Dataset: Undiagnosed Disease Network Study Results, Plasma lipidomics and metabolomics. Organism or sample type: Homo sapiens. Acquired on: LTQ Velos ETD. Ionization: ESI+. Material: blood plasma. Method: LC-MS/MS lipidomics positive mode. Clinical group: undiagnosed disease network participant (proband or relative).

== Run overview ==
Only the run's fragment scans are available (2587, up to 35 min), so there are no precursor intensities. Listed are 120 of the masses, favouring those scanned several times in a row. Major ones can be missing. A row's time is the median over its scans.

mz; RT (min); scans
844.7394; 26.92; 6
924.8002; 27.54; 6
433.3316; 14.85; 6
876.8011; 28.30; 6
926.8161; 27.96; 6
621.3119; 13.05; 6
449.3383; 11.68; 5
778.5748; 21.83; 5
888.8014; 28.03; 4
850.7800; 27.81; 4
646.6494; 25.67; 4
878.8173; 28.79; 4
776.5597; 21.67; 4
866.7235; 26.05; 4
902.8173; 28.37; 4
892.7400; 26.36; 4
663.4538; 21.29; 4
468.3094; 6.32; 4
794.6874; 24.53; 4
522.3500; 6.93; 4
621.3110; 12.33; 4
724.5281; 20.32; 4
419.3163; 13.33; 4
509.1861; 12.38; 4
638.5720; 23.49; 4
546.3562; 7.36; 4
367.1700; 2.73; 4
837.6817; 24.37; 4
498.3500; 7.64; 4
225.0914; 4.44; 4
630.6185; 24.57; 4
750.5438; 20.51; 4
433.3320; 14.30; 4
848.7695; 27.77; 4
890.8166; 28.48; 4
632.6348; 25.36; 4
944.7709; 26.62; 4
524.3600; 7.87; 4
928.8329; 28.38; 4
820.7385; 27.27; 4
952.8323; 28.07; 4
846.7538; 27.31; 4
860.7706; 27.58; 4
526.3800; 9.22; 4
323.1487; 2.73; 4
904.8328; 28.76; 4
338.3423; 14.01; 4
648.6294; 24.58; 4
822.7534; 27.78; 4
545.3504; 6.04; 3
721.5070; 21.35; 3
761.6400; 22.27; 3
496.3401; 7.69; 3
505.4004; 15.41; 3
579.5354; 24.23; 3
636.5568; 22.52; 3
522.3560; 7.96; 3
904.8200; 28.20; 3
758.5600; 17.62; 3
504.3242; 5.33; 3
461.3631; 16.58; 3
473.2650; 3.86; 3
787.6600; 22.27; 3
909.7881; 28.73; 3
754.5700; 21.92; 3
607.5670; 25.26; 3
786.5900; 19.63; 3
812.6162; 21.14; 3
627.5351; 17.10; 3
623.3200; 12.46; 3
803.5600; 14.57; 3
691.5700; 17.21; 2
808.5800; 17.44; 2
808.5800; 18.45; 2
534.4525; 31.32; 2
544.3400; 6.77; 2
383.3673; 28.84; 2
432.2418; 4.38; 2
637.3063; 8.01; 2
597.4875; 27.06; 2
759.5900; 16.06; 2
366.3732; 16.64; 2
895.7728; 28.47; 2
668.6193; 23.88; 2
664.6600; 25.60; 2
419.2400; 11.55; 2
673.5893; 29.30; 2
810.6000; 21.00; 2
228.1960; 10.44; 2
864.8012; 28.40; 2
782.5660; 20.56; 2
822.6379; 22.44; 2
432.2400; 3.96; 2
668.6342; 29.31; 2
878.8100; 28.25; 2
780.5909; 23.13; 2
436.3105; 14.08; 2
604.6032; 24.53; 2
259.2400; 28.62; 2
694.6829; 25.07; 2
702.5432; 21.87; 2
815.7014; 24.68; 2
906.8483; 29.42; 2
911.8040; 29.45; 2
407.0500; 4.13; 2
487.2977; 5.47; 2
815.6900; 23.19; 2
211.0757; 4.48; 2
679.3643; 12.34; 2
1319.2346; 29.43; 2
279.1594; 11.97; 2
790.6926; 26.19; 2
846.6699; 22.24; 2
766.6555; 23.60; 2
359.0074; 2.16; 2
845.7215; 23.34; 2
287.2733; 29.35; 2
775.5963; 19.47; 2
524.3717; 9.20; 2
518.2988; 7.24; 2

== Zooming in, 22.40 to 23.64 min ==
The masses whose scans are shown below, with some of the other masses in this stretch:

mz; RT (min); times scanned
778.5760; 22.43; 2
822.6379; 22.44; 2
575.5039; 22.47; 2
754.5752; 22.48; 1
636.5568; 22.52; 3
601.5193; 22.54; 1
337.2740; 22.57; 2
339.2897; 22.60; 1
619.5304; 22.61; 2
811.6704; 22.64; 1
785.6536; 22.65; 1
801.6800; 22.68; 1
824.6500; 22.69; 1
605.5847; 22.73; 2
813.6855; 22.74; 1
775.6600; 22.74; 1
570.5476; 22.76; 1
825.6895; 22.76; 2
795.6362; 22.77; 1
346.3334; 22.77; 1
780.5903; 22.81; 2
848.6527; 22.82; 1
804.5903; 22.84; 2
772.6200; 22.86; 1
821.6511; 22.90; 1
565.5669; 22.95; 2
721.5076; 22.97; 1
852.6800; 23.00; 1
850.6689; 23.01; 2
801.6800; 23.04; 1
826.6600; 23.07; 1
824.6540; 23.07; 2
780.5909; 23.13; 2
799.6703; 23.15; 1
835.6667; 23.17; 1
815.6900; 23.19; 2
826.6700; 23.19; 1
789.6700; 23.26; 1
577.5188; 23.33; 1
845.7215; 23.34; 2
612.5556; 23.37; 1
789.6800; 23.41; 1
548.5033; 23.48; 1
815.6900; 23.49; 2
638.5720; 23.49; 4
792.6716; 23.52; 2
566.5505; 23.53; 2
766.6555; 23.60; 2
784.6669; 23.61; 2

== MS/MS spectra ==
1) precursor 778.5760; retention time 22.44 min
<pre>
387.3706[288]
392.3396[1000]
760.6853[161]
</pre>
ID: Tentative composition C45H81NO7P+. This scan alone may not settle the call.

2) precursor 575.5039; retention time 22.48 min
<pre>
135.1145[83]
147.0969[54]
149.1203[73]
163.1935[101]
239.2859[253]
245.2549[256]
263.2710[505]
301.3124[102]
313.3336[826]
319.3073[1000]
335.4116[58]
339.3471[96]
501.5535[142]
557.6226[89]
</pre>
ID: Tentative composition C37H67O4+. This scan alone may not settle the call.

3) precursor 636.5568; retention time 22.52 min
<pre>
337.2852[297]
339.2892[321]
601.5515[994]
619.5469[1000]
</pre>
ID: Tentative composition C39H74NO5+. This scan alone may not settle the call. Much of the strong signal is not assigned to this ion.

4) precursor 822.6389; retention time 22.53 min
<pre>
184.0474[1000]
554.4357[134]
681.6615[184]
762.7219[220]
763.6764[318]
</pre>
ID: Tentative composition C48H89NO7P+. This scan alone may not settle the call. Much of the strong signal is not assigned to this ion.

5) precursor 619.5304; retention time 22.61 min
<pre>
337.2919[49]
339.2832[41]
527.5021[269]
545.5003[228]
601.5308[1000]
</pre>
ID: Tentative composition C39H71O5+. Much of the strong signal is not assigned to this ion.

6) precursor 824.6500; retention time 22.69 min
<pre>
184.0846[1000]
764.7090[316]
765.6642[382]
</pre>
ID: Tentative composition C48H91NO7P+. This scan alone may not settle the call.

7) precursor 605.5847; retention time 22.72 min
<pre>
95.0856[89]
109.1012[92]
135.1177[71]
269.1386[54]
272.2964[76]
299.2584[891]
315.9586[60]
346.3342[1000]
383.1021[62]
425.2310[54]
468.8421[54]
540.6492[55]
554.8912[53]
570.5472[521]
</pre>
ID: Mass differences fit H2O + NH3 to 570.5472. Low-mass fragments fit 109.1012 C8H13+, 95.0856 C7H11+.

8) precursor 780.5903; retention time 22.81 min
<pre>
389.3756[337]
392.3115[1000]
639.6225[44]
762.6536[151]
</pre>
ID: Tentative composition C45H83NO7P+. This scan alone may not settle the call.

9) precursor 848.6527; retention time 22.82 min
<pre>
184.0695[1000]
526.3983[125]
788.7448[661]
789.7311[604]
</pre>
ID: Tentative composition C50H91NO7P+. This scan alone may not settle the call.

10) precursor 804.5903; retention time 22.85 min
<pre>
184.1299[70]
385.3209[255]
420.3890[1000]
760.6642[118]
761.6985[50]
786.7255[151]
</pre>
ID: The ion is C47H83NO7P+. Confidence 0.98. Class: Glycerophospholipids. This scan alone may not settle the call.

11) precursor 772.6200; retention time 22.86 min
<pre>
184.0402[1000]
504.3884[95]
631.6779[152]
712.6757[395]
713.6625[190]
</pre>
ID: Probably PC O-36:2, C44H86NO7P, as [M+H]+. This scan alone may not settle the call. Confidence 0.73.
Assigned peaks: 184.0402 C11H6NO2+

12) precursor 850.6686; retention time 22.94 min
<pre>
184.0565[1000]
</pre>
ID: Tentative composition C50H93NO7P+. This scan alone may not settle the call.

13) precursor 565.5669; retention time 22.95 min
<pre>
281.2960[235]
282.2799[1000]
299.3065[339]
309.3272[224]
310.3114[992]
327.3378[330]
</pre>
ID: [M+H]+ of C36H72N2O2; probably N-[2-(hexadecanoylamino)ethyl]octadecanamide, CCCCCCCCCCCCCCCCCC(=O)NCCNC(=O)CCCCCCCCCCCCCCC or a near isomer. Confidence 0.73. Class: Fatty Acyls.
Assigned peaks: 281.2960 C18H37N2+; 282.2799 C18H36NO+; 299.3065 C18H39N2O+; 309.3272 C20H41N2+; 310.3114 C20H40NO+; 327.3378 C20H43N2O+

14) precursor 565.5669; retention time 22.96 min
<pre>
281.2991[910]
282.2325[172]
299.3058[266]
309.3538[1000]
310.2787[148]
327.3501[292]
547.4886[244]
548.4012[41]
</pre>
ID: The ion is C36H73N2O2+. This scan alone may not settle the call.

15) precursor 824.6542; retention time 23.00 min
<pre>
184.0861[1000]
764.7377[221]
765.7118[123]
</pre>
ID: Tentative composition C48H91NO7P+. This scan alone may not settle the call. Confidence 0.84.

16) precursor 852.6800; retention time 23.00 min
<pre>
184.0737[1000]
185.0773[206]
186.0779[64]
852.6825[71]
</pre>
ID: C50H95NO7P+; most likely C50H94NO7P as [M+H]+. No structure assigned. This scan alone may not settle the call. Confidence 0.77.
Assigned peaks: 184.0737 C5H15NO4P+; 852.6825 precursor

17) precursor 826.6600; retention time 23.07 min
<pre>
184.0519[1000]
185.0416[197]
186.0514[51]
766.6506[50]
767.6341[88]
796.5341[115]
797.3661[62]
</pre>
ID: A weak lead: PC O-40:4, C48H90NO7P, [M+H]+. The selected precursor is its M+2 isotope peak. Confidence 0.58.

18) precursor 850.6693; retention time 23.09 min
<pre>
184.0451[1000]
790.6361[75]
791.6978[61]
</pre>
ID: Tentative composition C50H93NO7P+. This scan alone may not settle the call.

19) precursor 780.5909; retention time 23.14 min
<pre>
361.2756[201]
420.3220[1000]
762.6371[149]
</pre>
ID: Tentative composition C45H83NO7P+.

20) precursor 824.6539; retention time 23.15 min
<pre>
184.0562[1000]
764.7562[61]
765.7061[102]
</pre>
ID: Tentative composition C48H91NO7P+. This scan alone may not settle the call.

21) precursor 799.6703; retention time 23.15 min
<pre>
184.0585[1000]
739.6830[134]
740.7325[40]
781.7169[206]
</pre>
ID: Tentative composition C46H92N2O6P+. This scan alone may not settle the call. Much of the strong signal is not assigned to this ion.

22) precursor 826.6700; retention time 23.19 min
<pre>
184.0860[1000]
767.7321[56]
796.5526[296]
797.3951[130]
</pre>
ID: Tentative composition C48H93NO7P+. This scan alone may not settle the call. Confidence 0.79.

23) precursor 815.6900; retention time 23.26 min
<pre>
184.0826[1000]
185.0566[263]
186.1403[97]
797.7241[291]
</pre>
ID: Tentative composition C47H94N2O6P+. The selected precursor is its M+2 isotope peak.

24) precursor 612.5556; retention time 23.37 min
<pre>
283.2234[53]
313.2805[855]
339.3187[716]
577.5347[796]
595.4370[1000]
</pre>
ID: Tentative composition C37H74NO5+. Much of the strong signal is not assigned to this ion.

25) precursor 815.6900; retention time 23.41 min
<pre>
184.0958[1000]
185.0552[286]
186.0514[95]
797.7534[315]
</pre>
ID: Tentative composition C47H94N2O6P+. The selected precursor is its M+2 isotope peak.

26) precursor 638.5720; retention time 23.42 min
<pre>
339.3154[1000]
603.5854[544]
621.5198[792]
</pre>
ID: The ion is C39H76NO5+. This scan alone may not settle the call. Much of the strong signal is not assigned to this ion.

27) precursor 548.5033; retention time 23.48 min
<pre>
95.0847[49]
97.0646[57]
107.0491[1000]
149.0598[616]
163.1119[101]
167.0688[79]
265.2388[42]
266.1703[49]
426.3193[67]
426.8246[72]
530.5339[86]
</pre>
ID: [M+NH4]+ of C35H62O3; probably Irganox 1076, CCCCCCCCCCCCCCCCCCOC(=O)CCc1cc(C(C)(C)C)c(O)c(C(C)(C)C)c1 or a near isomer. Confidence 0.78. Class: Fatty Acyls.
Assigned peaks: 95.0847 C7H11+; 97.0646 C6H9O+; 107.0491 C7H7O+; 149.0598 C9H9O2+; 163.1119 C11H15O+
Possible structures for C35H62O3 [M+NH4]+ (probability): 0.39 Irganox 1076, CCCCCCCCCCCCCCCCCCOC(=O)CCc1cc(C(C)(C)C)c(O)c(C(C)(C)C)c1; 0.13 docosyl 3-(3-tert-butyl-4-hydroxyphenyl)propanoate, CCCCCCCCCCCCCCCCCCCCCCOC(=O)CCc1ccc(O)c(C(C)(C)C)c1; 0.07 hexacosyl 3-(4-hydroxyphenyl)propanoate, CCCCCCCCCCCCCCCCCCCCCCCCCCOC(=O)CCc1ccc(O)cc1; 0.04 CCCCCCCCCCCCCCC(CCC)OC(=O)CCc1cc(C(C)(C)C)c(O)c(C(C)(C)C)c1; 0.04 CCCCCCCCCCCC(CCCCCC)OC(=O)CCc1cc(C(C)(C)C)c(O)c(C(C)(C)C)c1; 0.33 none of these

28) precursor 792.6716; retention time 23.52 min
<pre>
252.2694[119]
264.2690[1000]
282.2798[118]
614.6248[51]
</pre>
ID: Probably HexCer 42:2;O2, C48H91NO8, as [M+H-H2O]+. Confidence 0.82.
Assigned peaks: 252.2694 C17H34N+; 264.2690 C18H34N+; 282.2798 C18H36NO+; 614.6248 C42H80NO+

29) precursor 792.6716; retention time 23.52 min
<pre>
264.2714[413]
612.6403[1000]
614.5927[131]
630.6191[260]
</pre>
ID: Tentative composition C48H90NO7+.

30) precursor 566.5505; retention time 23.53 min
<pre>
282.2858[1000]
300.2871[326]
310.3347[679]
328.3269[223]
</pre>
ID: Tentative composition C36H72NO3+. Much of the strong signal is not assigned to this ion.

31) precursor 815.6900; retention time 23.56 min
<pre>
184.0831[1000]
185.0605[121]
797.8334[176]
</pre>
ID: Tentative composition C47H94N2O6P+. The selected precursor is its M+2 isotope peak.

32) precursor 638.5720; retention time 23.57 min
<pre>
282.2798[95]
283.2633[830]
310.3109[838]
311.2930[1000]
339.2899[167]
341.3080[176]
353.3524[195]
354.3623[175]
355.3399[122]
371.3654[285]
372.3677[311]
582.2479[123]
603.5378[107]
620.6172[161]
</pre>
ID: Tentative composition C39H76NO5+. This scan alone may not settle the call.

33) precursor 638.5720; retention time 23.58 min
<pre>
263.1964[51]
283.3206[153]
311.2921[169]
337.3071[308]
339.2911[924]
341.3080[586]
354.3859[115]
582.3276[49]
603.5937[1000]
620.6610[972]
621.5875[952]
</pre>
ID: Tentative composition C39H76NO5+.

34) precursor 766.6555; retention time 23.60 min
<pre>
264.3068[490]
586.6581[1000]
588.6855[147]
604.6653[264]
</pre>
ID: The ion is C46H88NO7+. This scan alone may not settle the call.

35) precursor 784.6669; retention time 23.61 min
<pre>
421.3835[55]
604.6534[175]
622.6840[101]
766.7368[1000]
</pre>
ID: The ion is C46H90NO8+. This scan alone may not settle the call. Much of the strong signal is not assigned to this ion.

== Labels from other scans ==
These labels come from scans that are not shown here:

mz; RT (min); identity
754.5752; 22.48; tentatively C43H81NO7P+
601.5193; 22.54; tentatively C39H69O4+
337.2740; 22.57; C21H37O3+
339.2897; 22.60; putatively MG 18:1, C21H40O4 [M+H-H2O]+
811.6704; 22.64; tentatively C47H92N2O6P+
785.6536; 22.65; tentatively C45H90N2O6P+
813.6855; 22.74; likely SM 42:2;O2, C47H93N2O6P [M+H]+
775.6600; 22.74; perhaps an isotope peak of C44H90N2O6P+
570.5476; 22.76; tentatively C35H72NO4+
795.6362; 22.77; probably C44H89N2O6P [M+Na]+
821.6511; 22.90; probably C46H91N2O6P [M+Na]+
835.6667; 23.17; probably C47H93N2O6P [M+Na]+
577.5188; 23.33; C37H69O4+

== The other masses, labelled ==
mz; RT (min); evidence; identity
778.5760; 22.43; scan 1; tentatively C45H81NO7P+
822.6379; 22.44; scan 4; tentatively C48H89NO7P+ (the spectrum may be mixed)
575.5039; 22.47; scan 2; tentatively C37H67O4+
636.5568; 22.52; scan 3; tentatively C39H74NO5+ (the spectrum may be mixed)
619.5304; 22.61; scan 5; tentatively C39H71O5+ (the spectrum may be mixed)
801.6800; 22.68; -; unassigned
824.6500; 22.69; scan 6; tentatively C48H91NO7P+
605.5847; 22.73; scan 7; unassigned
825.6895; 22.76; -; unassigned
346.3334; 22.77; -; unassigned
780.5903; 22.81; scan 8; tentatively C45H83NO7P+
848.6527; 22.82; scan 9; tentatively C50H91NO7P+
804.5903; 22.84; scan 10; probably C47H83NO7P+
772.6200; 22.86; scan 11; likely PC O-36:2, C44H86NO7P [M+H]+
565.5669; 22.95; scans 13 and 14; likely N-[2-(hexadecanoylamino)ethyl]octadecanamide or an isomer, C36H72N2O2 [M+H]+, usually a lab contaminant
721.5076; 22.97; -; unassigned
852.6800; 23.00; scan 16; probably C50H94NO7P [M+H]+
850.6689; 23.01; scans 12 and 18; tentatively C50H93NO7P+
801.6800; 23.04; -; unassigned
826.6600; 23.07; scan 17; perhaps an isotope peak of C48H91NO7P+
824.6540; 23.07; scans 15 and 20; tentatively C48H91NO7P+
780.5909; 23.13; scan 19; tentatively C45H83NO7P+
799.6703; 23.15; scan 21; tentatively C46H92N2O6P+ (the spectrum may be mixed)
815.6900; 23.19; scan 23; perhaps an isotope peak of C47H94N2O6P+
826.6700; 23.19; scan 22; tentatively C48H93NO7P+
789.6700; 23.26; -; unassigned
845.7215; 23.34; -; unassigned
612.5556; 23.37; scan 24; tentatively C37H74NO5+ (the spectrum may be mixed)
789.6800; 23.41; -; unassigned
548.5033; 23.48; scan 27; likely Irganox 1076 or an isomer, C35H62O3 [M+NH4]+, usually a lab contaminant
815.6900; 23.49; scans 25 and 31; perhaps an isotope peak of C47H94N2O6P+
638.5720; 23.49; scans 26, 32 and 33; probably C39H76NO5+ (the spectrum may be mixed)
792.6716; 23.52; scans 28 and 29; likely HexCer 42:2;O2, C48H91NO8 [M+H-H2O]+
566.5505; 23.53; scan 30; tentatively C36H72NO3+ (the spectrum may be mixed)
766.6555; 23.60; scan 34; probably C46H88NO7+
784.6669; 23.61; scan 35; probably C46H90NO8+ (the spectrum may be mixed)